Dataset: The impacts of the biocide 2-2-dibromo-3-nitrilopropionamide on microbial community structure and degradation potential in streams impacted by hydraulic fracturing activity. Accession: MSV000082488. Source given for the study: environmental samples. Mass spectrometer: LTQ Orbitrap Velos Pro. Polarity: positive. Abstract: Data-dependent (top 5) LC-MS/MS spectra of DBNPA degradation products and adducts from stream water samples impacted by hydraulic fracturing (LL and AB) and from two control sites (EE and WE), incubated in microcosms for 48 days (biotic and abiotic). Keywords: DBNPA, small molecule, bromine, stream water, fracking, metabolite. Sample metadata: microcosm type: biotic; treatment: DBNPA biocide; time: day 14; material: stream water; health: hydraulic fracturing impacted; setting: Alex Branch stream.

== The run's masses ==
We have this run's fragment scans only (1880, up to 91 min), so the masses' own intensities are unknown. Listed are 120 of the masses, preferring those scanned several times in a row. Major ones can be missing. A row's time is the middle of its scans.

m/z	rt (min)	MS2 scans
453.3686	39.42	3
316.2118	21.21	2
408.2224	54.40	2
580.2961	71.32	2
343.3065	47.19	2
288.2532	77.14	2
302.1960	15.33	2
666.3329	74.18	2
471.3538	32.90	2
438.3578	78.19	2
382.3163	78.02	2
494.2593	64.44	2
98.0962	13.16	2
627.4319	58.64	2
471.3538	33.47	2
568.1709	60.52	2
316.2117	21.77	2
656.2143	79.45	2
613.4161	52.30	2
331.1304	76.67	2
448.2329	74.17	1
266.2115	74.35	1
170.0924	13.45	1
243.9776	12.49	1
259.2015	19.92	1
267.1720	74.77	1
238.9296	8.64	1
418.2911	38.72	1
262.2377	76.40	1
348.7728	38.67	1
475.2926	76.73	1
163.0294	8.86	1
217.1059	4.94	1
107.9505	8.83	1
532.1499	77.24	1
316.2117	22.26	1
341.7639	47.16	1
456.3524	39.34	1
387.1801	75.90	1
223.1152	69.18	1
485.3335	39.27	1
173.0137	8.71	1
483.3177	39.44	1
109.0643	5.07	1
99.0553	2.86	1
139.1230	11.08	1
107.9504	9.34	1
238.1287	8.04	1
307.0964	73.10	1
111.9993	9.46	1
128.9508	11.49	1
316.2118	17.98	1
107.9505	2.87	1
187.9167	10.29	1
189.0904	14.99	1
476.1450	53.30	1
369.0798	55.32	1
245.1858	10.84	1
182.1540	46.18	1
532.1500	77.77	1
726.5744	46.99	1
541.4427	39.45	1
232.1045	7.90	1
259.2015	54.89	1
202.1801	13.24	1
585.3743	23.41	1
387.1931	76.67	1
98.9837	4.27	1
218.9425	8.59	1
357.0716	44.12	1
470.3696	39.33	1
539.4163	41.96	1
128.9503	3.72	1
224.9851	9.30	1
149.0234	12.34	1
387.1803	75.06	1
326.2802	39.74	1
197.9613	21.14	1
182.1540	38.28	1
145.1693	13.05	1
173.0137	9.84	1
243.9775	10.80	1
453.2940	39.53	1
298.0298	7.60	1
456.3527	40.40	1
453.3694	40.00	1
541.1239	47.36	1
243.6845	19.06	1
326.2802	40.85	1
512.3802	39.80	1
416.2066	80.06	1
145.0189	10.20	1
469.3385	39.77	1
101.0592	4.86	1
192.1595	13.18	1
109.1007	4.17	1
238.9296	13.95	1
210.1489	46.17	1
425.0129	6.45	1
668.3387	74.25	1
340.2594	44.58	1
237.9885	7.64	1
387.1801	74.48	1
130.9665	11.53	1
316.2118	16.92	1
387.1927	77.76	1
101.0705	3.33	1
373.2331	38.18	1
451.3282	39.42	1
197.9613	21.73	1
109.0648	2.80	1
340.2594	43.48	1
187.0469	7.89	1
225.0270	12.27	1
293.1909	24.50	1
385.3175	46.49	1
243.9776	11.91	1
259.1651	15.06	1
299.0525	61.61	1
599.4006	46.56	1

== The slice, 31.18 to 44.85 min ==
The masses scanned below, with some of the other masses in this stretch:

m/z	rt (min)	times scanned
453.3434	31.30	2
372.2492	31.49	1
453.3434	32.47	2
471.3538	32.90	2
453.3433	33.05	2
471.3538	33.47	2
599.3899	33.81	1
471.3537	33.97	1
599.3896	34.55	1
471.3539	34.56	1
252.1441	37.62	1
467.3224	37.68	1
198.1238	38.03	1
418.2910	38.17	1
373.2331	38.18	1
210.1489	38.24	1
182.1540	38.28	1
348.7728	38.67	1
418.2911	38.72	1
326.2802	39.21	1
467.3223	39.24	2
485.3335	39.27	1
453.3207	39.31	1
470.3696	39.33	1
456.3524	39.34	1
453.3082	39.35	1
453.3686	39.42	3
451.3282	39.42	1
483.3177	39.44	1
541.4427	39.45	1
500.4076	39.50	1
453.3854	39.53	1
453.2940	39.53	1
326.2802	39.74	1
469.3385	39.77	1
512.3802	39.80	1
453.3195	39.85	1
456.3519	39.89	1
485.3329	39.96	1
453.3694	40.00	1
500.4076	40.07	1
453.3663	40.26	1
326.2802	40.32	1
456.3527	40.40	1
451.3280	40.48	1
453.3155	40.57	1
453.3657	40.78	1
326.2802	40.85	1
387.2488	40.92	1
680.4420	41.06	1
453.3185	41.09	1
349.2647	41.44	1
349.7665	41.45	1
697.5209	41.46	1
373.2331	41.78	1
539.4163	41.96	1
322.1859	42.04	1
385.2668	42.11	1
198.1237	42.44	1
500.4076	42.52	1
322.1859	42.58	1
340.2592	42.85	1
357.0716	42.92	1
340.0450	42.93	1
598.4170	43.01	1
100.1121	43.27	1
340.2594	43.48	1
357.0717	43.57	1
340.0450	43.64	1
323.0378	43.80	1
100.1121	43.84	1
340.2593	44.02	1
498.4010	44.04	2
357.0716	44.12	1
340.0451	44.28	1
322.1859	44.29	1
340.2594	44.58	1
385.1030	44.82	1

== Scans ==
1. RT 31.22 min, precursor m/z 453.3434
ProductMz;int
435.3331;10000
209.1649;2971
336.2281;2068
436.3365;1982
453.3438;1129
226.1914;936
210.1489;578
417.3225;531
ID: [M+H]+ of C24H44N4O4; best candidate, uncertain: O=C1CCCCC(=O)NCCCCCCNC(=O)CCCCC(=O)NCCCCCCN1. Likely class: Lactams.
Structure candidates for C24H44N4O4 [M+H]+, most likely first:
- O=C1CCCCC(=O)NCCCCCCNC(=O)CCCCC(=O)NCCCCCCN1 65%
- O=C1CCCCCNC(=O)CCCCCNC(=O)CCCCCNC(=O)CCCCCN1 8%
- something else 27%
Peak formulas, by exact mass:
- 453.3438 C24H45N4O4+ precursor
- 435.3331 C24H43N4O3+
- 417.3225 C24H41N4O2+
- 336.2281 C18H30N3O3+
- 226.1914 C12H24N3O+
- 210.1489 C12H20NO2+
- 209.1649 C12H21N2O+

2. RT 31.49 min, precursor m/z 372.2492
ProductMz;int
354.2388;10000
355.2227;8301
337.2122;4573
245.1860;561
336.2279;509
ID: C18H34N3O5+; most likely C18H33N3O5 as [M+H]+. No structure assigned.
Peak formulas, by exact mass:
- 355.2227 C18H31N2O5+
- 354.2388 C18H32N3O4+
- 337.2122 C18H29N2O4+
- 336.2279 C18H30N3O3+
- 245.1860 C12H25N2O3+

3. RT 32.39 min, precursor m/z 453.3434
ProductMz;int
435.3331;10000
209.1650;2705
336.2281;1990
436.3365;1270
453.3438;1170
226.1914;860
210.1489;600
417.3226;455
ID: [M+H]+ of C24H44N4O4; best candidate, uncertain: O=C1CCCCC(=O)NCCCCCCNC(=O)CCCCC(=O)NCCCCCCN1. Likely class: Lactams.
Structure candidates for C24H44N4O4 [M+H]+, most likely first:
- O=C1CCCCC(=O)NCCCCCCNC(=O)CCCCC(=O)NCCCCCCN1 65%
- O=C1CCCCCNC(=O)CCCCCNC(=O)CCCCCNC(=O)CCCCCN1 8%
- something else 27%
Peak formulas, by exact mass:
- 453.3438 C24H45N4O4+ precursor
- 435.3331 C24H43N4O3+
- 417.3226 C24H41N4O2+
- 336.2281 C18H30N3O3+
- 226.1914 C12H24N3O+
- 210.1489 C12H20NO2+
- 209.1650 C12H21N2O+

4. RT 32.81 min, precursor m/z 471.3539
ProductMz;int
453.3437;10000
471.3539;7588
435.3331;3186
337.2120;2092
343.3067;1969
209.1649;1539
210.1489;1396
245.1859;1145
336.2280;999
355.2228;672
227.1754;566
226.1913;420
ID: [M+H]+ of C24H46N4O5, probably NCCCCCCNC(=O)CCCCC(=O)NCCCCCCNC(=O)CCCCC(=O)O. Likely class: Fatty Acyls.
Structure candidates for C24H46N4O5 [M+H]+, most likely first:
- NCCCCCCNC(=O)CCCCC(=O)NCCCCCCNC(=O)CCCCC(=O)O 75%
- something else 25%
Peak formulas, by exact mass:
- 471.3539 C24H47N4O5+ precursor
- 453.3437 C24H45N4O4+
- 435.3331 C24H43N4O3+
- 355.2228 C18H31N2O5+ (*C(=O)CCCCC(=O)NCCCCCCNC(=O)CCCCC(=O)O)
- 343.3067 C18H39N4O2+ (*NCCCCCCNC(=O)CCCCC(=O)NCCCCCCN)
- 245.1859 C12H25N2O3+ (*NCCCCCCNC(=O)CCCCC(=O)O)
- 227.1754 C12H23N2O2+ (*C(=O)CCCCC(=O)NCCCCCCN)
- 226.1913 C12H24N3O+
- 210.1489 C12H20NO2+
- 209.1649 C12H21N2O+

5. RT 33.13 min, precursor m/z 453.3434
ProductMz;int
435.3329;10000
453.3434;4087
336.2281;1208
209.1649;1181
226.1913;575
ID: [M+H]+ of C24H44N4O4; best candidate, uncertain: O=C1CCCCC(=O)NCCCCCCNC(=O)CCCCC(=O)NCCCCCCN1. Likely class: Lactams.
Structure candidates for C24H44N4O4 [M+H]+, most likely first:
- O=C1CCCCC(=O)NCCCCCCNC(=O)CCCCC(=O)NCCCCCCN1 64%
- O=C1CCCCCNC(=O)CCCCCNC(=O)CCCCCNC(=O)CCCCCN1 8%
- something else 28%
Peak formulas, by exact mass:
- 453.3434 C24H45N4O4+ precursor
- 435.3329 C24H43N4O3+
- 336.2281 C18H30N3O3+
- 226.1913 C12H24N3O+
- 209.1649 C12H21N2O+

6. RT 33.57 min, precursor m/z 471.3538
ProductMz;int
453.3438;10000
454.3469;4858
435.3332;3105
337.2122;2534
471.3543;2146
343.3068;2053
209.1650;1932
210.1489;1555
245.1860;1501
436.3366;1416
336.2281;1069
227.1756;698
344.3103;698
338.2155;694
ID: [M+H]+ of C24H46N4O5, probably NCCCCCCNC(=O)CCCCC(=O)NCCCCCCNC(=O)CCCCC(=O)O. Likely class: Fatty Acyls.
Structure candidates for C24H46N4O5 [M+H]+, most likely first:
- NCCCCCCNC(=O)CCCCC(=O)NCCCCCCNC(=O)CCCCC(=O)O 73%
- something else 27%
Peak formulas, by exact mass:
- 471.3543 C24H47N4O5+ precursor
- 453.3438 C24H45N4O4+
- 435.3332 C24H43N4O3+
- 343.3068 C18H39N4O2+ (*NCCCCCCNC(=O)CCCCC(=O)NCCCCCCN)
- 336.2281 C20H32O4+•
- 245.1860 C12H25N2O3+ (*NCCCCCCNC(=O)CCCCC(=O)O)
- 227.1756 C12H23N2O2+ (*C(=O)CCCCC(=O)NCCCCCCN)
- 210.1489 C12H20NO2+
- 209.1650 C12H21N2O+

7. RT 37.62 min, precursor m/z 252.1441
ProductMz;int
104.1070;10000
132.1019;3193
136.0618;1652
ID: C10H22NO6+; most likely C10H22NO6 as [M]+. No structure assigned.
Structure candidates for C10H22NO6 [M]+, most likely first:
- C[N+](C)(C)CCOC(=O)C(O)C(O)C(O)CO (in silico) 20%
- something else 80%
Peak formulas, by exact mass:
- 132.1019 C6H14NO2+
- 104.1070 C5H14NO+

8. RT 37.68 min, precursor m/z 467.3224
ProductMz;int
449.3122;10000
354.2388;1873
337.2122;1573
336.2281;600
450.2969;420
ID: Composition C24H43N4O5+; not identified further.
Peak formulas, by exact mass:
- 450.2969 C24H40N3O5+
- 449.3122 C24H41N4O4+
- 354.2388 C18H32N3O4+
- 337.2122 C18H29N2O4+
- 336.2281 C18H30N3O3+

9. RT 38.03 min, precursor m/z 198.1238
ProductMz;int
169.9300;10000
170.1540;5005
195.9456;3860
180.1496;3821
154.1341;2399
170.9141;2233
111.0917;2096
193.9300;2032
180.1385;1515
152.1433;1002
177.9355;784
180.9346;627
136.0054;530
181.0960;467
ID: Tentative composition C9H16N3O2+. Much of the strong signal is not assigned to this ion.

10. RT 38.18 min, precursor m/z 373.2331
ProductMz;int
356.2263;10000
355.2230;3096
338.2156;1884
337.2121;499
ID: Tentative composition C18H33N2O6+. Much of the strong signal is not assigned to this ion.

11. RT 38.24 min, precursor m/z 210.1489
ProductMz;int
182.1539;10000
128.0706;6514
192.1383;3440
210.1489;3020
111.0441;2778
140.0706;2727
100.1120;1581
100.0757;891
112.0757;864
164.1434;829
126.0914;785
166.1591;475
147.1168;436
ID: Composition C12H20NO2+; not identified further.
Peak formulas, by exact mass:
- 210.1489 C12H20NO2+ precursor
- 192.1383 C12H18NO+
- 182.1539 C11H20NO+
- 166.1591 C11H20N+
- 164.1434 C11H18N+
- 147.1168 C11H15+
- 140.0706 C7H10NO2+
- 128.0706 C6H10NO2+
- 126.0914 C7H12NO+
- 112.0757 C6H10NO+
- 111.0441 C6H7O2+
- 100.1120 C6H14N+
- 100.0757 C5H10NO+

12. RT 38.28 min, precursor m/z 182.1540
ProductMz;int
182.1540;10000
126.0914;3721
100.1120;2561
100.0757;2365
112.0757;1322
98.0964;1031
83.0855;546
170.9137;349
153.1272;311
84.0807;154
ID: C11H20NO+; most likely C11H19NO as [M+H]+. No structure assigned.
Peak formulas, by exact mass:
- 182.1540 C11H20NO+ precursor
- 153.1272 C10H17O+
- 126.0914 C7H12NO+
- 112.0757 C6H10NO+
- 100.1120 C6H14N+
- 100.0757 C5H10NO+
- 98.0964 C6H12N+
- 84.0807 C5H10N+
- 83.0855 C6H11+

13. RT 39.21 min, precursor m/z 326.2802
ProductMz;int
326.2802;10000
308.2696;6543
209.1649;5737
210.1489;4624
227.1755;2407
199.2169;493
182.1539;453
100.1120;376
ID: Composition C18H36N3O2+; not identified further.
Structure candidates for C18H35N3O2 [M+H]+, most likely first:
- O=C1CCCCC(=O)NCCCCCCNCCCCCCN1 (in silico) 14%
- something else 86%
Peak formulas, by exact mass:
- 326.2802 C18H36N3O2+ precursor
- 308.2696 C18H34N3O+
- 227.1755 C12H23N2O2+
- 210.1489 C12H20NO2+
- 209.1649 C12H21N2O+
- 199.2169 C12H27N2+
- 182.1539 C11H20NO+
- 100.1120 C6H14N+

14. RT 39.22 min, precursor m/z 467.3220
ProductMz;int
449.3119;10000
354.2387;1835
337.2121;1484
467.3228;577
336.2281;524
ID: Composition C24H43N4O5+; not identified further.
Peak formulas, by exact mass:
- 467.3228 C24H43N4O5+ precursor
- 449.3119 C24H41N4O4+
- 354.2387 C18H32N3O4+
- 337.2121 C18H29N2O4+
- 336.2281 C18H30N3O3+

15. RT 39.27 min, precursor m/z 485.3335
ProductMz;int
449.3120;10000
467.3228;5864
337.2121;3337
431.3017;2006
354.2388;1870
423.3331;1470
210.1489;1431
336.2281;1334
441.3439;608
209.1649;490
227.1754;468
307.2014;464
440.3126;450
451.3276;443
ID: C24H45N4O6+; most likely C24H44N4O6 as [M+H]+. No structure assigned.
Peak formulas, by exact mass:
- 467.3228 C24H43N4O5+
- 449.3120 C24H41N4O4+
- 441.3439 C23H45N4O4+
- 440.3126 C23H42N3O5+
- 431.3017 C24H39N4O3+
- 423.3331 C23H43N4O3+
- 354.2388 C18H32N3O4+
- 337.2121 C18H29N2O4+
- 336.2281 C18H30N3O3+
- 307.2014 C17H27N2O3+
- 227.1754 C12H23N2O2+
- 210.1489 C12H20NO2+
- 209.1649 C12H21N2O+

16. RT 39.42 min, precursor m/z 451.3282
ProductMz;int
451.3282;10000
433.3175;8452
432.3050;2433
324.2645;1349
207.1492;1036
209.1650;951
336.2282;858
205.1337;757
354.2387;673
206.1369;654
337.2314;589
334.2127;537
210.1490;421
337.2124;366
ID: C24H43N4O4+; most likely C24H42N4O4 as [M+H]+. No structure assigned.
Structure candidates for C24H42N4O4 [M+H]+, most likely first:
- O=C1CCCCC(=O)NCCCCCCNC(=O)CCCCC(=O)NCCCCC=CN1 (in silico) 14%
- something else 86%
Peak formulas, by exact mass:
- 451.3282 C24H43N4O4+ precursor
- 433.3175 C24H41N4O3+
- 354.2387 C18H32N3O4+
- 337.2124 C18H29N2O4+
- 336.2282 C18H30N3O3+
- 334.2127 C18H28N3O3+
- 324.2645 C18H34N3O2+
- 210.1490 C12H20NO2+
- 209.1650 C12H21N2O+
- 207.1492 C12H19N2O+
- 205.1337 C12H17N2O+

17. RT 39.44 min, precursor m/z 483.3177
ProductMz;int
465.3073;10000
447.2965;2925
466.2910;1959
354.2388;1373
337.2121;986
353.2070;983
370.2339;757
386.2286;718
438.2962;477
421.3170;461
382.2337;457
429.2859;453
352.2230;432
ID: C24H43N4O6+; most likely C24H42N4O6 as [M+H]+. No structure assigned.
Peak formulas, by exact mass:
- 466.2910 C24H40N3O6+
- 465.3073 C24H41N4O5+
- 447.2965 C24H39N4O4+
- 438.2962 C23H40N3O5+
- 429.2859 C24H37N4O3+
- 421.3170 C23H41N4O3+
- 386.2286 C18H32N3O6+
- 382.2337 C19H32N3O5+
- 370.2339 C18H32N3O5+
- 354.2388 C18H32N3O4+
- 353.2070 C18H29N2O5+
- 352.2230 C18H30N3O4+
- 337.2121 C18H29N2O4+

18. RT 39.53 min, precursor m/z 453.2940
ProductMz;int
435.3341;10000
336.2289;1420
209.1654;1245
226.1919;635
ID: Tentative composition C24H41N2O6+. This ion alone may not settle the call. Much of the strong signal is not assigned to this ion.

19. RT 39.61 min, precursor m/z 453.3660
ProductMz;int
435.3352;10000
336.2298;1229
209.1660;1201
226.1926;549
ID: Formula candidates: C26H49N2O4+ 0.25.

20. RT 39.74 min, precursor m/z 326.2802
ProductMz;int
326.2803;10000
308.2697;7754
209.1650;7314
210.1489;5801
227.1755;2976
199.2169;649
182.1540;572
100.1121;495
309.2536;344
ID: Composition C18H36N3O2+; not identified further.
Structure candidates for C18H35N3O2 [M+H]+, most likely first:
- O=C1CCCCC(=O)NCCCCCCNCCCCCCN1 (in silico) 14%
- something else 86%
Peak formulas, by exact mass:
- 326.2803 C18H36N3O2+ precursor
- 309.2536 C18H33N2O2+
- 308.2697 C18H34N3O+
- 227.1755 C12H23N2O2+
- 210.1489 C12H20NO2+
- 209.1650 C12H21N2O+
- 199.2169 C12H27N2+
- 182.1540 C11H20NO+
- 100.1121 C6H14N+

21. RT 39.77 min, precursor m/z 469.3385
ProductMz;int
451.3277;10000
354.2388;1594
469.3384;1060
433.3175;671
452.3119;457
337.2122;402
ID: C24H45N4O5+; most likely C24H44N4O5 as [M+H]+. No structure assigned.
Peak formulas, by exact mass:
- 469.3384 C24H45N4O5+ precursor
- 452.3119 C24H42N3O5+
- 451.3277 C24H43N4O4+
- 433.3175 C24H41N4O3+
- 354.2388 C18H32N3O4+
- 337.2122 C18H29N2O4+

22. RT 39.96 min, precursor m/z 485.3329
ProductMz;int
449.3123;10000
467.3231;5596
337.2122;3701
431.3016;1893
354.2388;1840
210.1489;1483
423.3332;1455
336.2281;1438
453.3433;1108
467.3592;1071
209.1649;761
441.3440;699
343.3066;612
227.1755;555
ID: C24H45N4O6+; most likely C24H44N4O6 as [M+H]+. No structure assigned.
Peak formulas, by exact mass:
- 467.3231 C24H43N4O5+
- 449.3123 C24H41N4O4+
- 441.3440 C23H45N4O4+
- 431.3016 C24H39N4O3+
- 423.3332 C23H43N4O3+
- 354.2388 C18H32N3O4+
- 343.3066 C18H39N4O2+
- 337.2122 C18H29N2O4+
- 336.2281 C18H30N3O3+
- 227.1755 C12H23N2O2+
- 210.1489 C12H20NO2+
- 209.1649 C12H21N2O+

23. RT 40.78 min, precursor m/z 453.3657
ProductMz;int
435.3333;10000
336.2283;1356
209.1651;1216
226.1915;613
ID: Formula candidates: C26H49N2O4+ 0.37.

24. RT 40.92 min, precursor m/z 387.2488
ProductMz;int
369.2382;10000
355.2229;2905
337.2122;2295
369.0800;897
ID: C19H35N2O6+; most likely C19H34N2O6 as [M+H]+. No structure assigned.
Structure candidates for C19H34N2O6 [M+H]+, most likely first:
- COC(=O)CCCCC(=O)NCCCCCCNC(=O)CCCCC(=O)O (in silico) 14%
- something else 86%
Peak formulas, by exact mass:
- 369.2382 C19H33N2O5+
- 355.2229 C18H31N2O5+
- 337.2122 C18H29N2O4+

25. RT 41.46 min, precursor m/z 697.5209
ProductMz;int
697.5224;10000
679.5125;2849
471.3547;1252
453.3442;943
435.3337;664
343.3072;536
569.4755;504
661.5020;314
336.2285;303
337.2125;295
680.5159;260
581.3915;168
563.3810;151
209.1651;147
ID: [M+H]+ of C36H68N6O7; a weak lead is NCCCCCCNC(=O)CCCCC(=O)NCCCCCCNC(=O)CCCCC(=O)NCCCCCCNC(=O)CCCCC(=O)O or something close to it.
Structure candidates for C36H68N6O7 [M+H]+, most likely first:
- NCCCCCCNC(=O)CCCCC(=O)NCCCCCCNC(=O)CCCCC(=O)NCCCCCCNC(=O)CCCCC(=O)O 27%
- something else 73%
Peak formulas, by exact mass:
- 697.5224 C36H69N6O7+ precursor
- 679.5125 C36H67N6O6+
- 661.5020 C36H65N6O5+
- 581.3915 C30H53N4O7+
- 471.3547 C24H47N4O5+
- 453.3442 C24H45N4O4+
- 343.3072 C18H39N4O2+
- 336.2285 C18H30N3O3+
- 209.1651 C12H21N2O+

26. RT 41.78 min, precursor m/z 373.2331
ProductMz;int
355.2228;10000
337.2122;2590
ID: C18H33N2O6+; most likely C18H32N2O6 as [M+H]+. No structure assigned.
Structure candidates for C18H32N2O6 [M+H]+, most likely first:
- O=C(O)CCCCC(=O)NCCCCCCNC(=O)CCCCC(=O)O 23%
- O=C(O)CCCCCNC(=O)CCCCCNC(=O)CCCCC(=O)O (in silico) 13%
- something else 64%
Peak formulas, by exact mass:
- 355.2228 C18H31N2O5+
- 337.2122 C18H29N2O4+

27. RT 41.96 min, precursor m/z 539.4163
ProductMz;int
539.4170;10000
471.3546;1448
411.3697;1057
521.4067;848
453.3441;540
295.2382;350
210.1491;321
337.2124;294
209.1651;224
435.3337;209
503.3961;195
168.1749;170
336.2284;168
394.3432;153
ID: C29H55N4O5+; most likely C29H54N4O5 as [M+H]+. No structure assigned.
Peak formulas, by exact mass:
- 539.4170 C29H55N4O5+ precursor
- 521.4067 C29H53N4O4+
- 503.3961 C29H51N4O3+
- 471.3546 C24H47N4O5+
- 453.3441 C24H45N4O4+
- 435.3337 C24H43N4O3+
- 411.3697 C23H47N4O2+
- 394.3432 C23H44N3O2+
- 337.2124 C18H29N2O4+
- 336.2284 C18H30N3O3+
- 295.2382 C17H31N2O2+
- 210.1491 C12H20NO2+
- 209.1651 C12H21N2O+
- 168.1749 C11H22N+

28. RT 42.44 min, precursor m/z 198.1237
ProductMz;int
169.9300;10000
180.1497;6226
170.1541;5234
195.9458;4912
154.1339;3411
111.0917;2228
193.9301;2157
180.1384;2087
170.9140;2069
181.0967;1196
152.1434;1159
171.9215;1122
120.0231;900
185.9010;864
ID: Tentative composition C9H16N3O2+. Much of the strong signal is not assigned to this ion.

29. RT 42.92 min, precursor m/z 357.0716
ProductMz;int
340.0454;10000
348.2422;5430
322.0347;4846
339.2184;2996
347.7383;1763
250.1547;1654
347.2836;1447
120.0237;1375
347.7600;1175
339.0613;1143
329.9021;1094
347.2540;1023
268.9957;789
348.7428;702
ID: Losses from the precursor: NH3 to 340.0454, H2O to 339.0613, H2O + NH3 to 322.0347.

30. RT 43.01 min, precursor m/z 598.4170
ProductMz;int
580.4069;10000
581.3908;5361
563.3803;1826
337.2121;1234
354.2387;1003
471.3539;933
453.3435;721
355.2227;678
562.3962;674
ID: C30H56N5O7+; most likely C30H55N5O7 as [M+H]+. No structure assigned. Likely class: Fatty Acyls.
Peak formulas, by exact mass:
- 581.3908 C30H53N4O7+
- 580.4069 C30H54N5O6+
- 563.3803 C30H51N4O6+
- 562.3962 C30H52N5O5+
- 471.3539 C24H47N4O5+
- 453.3435 C24H45N4O4+
- 355.2227 C18H31N2O5+
- 354.2387 C18H32N3O4+
- 337.2121 C18H29N2O4+

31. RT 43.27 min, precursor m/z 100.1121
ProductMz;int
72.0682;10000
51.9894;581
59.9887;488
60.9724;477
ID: Composition C6H14N+; not identified further. Much of the strong signal is not assigned to this ion.

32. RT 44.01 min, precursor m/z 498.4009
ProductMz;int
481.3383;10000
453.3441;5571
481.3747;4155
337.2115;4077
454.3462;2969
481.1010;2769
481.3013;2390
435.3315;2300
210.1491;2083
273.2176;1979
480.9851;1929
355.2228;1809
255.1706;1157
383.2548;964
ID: Losses from the precursor: NH3 to 481.3747, C2H7N to 453.3441.

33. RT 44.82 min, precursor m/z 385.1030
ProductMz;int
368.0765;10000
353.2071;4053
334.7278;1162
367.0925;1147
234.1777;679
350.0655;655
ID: Losses from the precursor: NH3 to 368.0765, H2O to 367.0925.

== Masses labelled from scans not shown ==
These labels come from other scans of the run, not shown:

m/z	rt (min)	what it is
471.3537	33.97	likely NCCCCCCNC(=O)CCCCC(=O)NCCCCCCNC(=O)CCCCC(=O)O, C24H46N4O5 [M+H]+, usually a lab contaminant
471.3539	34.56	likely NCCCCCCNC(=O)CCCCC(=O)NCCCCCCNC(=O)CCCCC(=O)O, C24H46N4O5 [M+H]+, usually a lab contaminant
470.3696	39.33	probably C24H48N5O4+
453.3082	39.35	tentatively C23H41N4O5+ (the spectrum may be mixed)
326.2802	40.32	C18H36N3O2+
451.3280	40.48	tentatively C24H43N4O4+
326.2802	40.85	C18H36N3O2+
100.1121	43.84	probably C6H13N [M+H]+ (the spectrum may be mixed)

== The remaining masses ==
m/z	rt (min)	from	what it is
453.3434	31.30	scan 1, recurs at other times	tentatively O=C1CCCCC(=O)NCCCCCCNC(=O)CCCCC(=O)NCCCCCCN1, C24H44N4O4 [M+H]+, usually a lab contaminant (perhaps background, or a peak's tail)
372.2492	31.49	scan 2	probably C18H33N3O5 [M+H]+
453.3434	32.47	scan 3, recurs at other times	tentatively O=C1CCCCC(=O)NCCCCCCNC(=O)CCCCC(=O)NCCCCCCN1, C24H44N4O4 [M+H]+, usually a lab contaminant (perhaps background, or a peak's tail)
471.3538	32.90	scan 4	likely NCCCCCCNC(=O)CCCCC(=O)NCCCCCCNC(=O)CCCCC(=O)O, C24H46N4O5 [M+H]+, usually a lab contaminant
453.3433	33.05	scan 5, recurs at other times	tentatively O=C1CCCCC(=O)NCCCCCCNC(=O)CCCCC(=O)NCCCCCCN1, C24H44N4O4 [M+H]+, usually a lab contaminant (perhaps background, or a peak's tail)
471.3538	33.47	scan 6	likely NCCCCCCNC(=O)CCCCC(=O)NCCCCCCNC(=O)CCCCC(=O)O, C24H46N4O5 [M+H]+, usually a lab contaminant
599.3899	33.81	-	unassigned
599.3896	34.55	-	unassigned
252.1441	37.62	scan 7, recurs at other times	probably C10H22NO6 [M]+ (perhaps background, or a peak's tail)
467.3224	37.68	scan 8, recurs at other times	C24H43N4O5+ (perhaps background, or a peak's tail)
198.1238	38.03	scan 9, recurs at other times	tentatively C9H16N3O2+ (the spectrum may be mixed) (perhaps background, or a peak's tail)
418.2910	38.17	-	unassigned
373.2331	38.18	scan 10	tentatively C18H33N2O6+ (the spectrum may be mixed)
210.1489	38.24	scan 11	C12H20NO2+
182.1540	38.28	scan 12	probably C11H19NO [M+H]+
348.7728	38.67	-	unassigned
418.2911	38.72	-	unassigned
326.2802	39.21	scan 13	C18H36N3O2+
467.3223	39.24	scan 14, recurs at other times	C24H43N4O5+ (perhaps background, or a peak's tail)
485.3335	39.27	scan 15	probably C24H44N4O6 [M+H]+
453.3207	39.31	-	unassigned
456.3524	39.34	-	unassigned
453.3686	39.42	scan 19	unassigned
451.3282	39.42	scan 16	probably C24H42N4O4 [M+H]+
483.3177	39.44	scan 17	probably C24H42N4O6 [M+H]+
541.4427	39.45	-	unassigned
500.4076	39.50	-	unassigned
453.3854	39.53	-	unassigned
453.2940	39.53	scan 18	tentatively C24H41N2O6+ (the spectrum may be mixed)
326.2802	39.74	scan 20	C18H36N3O2+
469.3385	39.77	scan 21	probably C24H44N4O5 [M+H]+
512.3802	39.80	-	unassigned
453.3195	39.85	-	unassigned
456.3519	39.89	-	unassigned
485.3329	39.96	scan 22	probably C24H44N4O6 [M+H]+
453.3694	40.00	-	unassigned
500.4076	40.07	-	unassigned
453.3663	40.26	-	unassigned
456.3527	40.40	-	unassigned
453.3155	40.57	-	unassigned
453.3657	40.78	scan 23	unassigned
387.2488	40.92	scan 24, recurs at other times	probably C19H34N2O6 [M+H]+ (perhaps background, or a peak's tail)
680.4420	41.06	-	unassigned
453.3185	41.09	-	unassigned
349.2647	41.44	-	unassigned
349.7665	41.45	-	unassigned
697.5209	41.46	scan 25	tentatively NCCCCCCNC(=O)CCCCC(=O)NCCCCCCNC(=O)CCCCC(=O)NCCCCCCNC(=O)CCCCC(=O)O or an isomer, C36H68N6O7 [M+H]+, usually a lab contaminant
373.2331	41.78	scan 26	probably C18H32N2O6 [M+H]+
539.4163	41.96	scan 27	probably C29H54N4O5 [M+H]+
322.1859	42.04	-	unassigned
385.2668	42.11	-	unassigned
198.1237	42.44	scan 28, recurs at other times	tentatively C9H16N3O2+ (the spectrum may be mixed) (perhaps background, or a peak's tail)
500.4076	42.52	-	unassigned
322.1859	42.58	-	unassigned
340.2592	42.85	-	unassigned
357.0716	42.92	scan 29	unassigned
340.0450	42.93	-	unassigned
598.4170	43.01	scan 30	probably C30H55N5O7 [M+H]+
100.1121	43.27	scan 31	probably C6H14N+ (the spectrum may be mixed)
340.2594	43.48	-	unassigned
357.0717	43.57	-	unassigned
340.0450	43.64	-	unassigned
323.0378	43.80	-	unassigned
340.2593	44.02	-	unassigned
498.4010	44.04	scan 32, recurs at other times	unassigned (perhaps background, or a peak's tail)
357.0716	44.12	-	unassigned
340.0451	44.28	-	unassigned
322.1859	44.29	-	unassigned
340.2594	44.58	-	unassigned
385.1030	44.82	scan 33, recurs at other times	unassigned (perhaps background, or a peak's tail)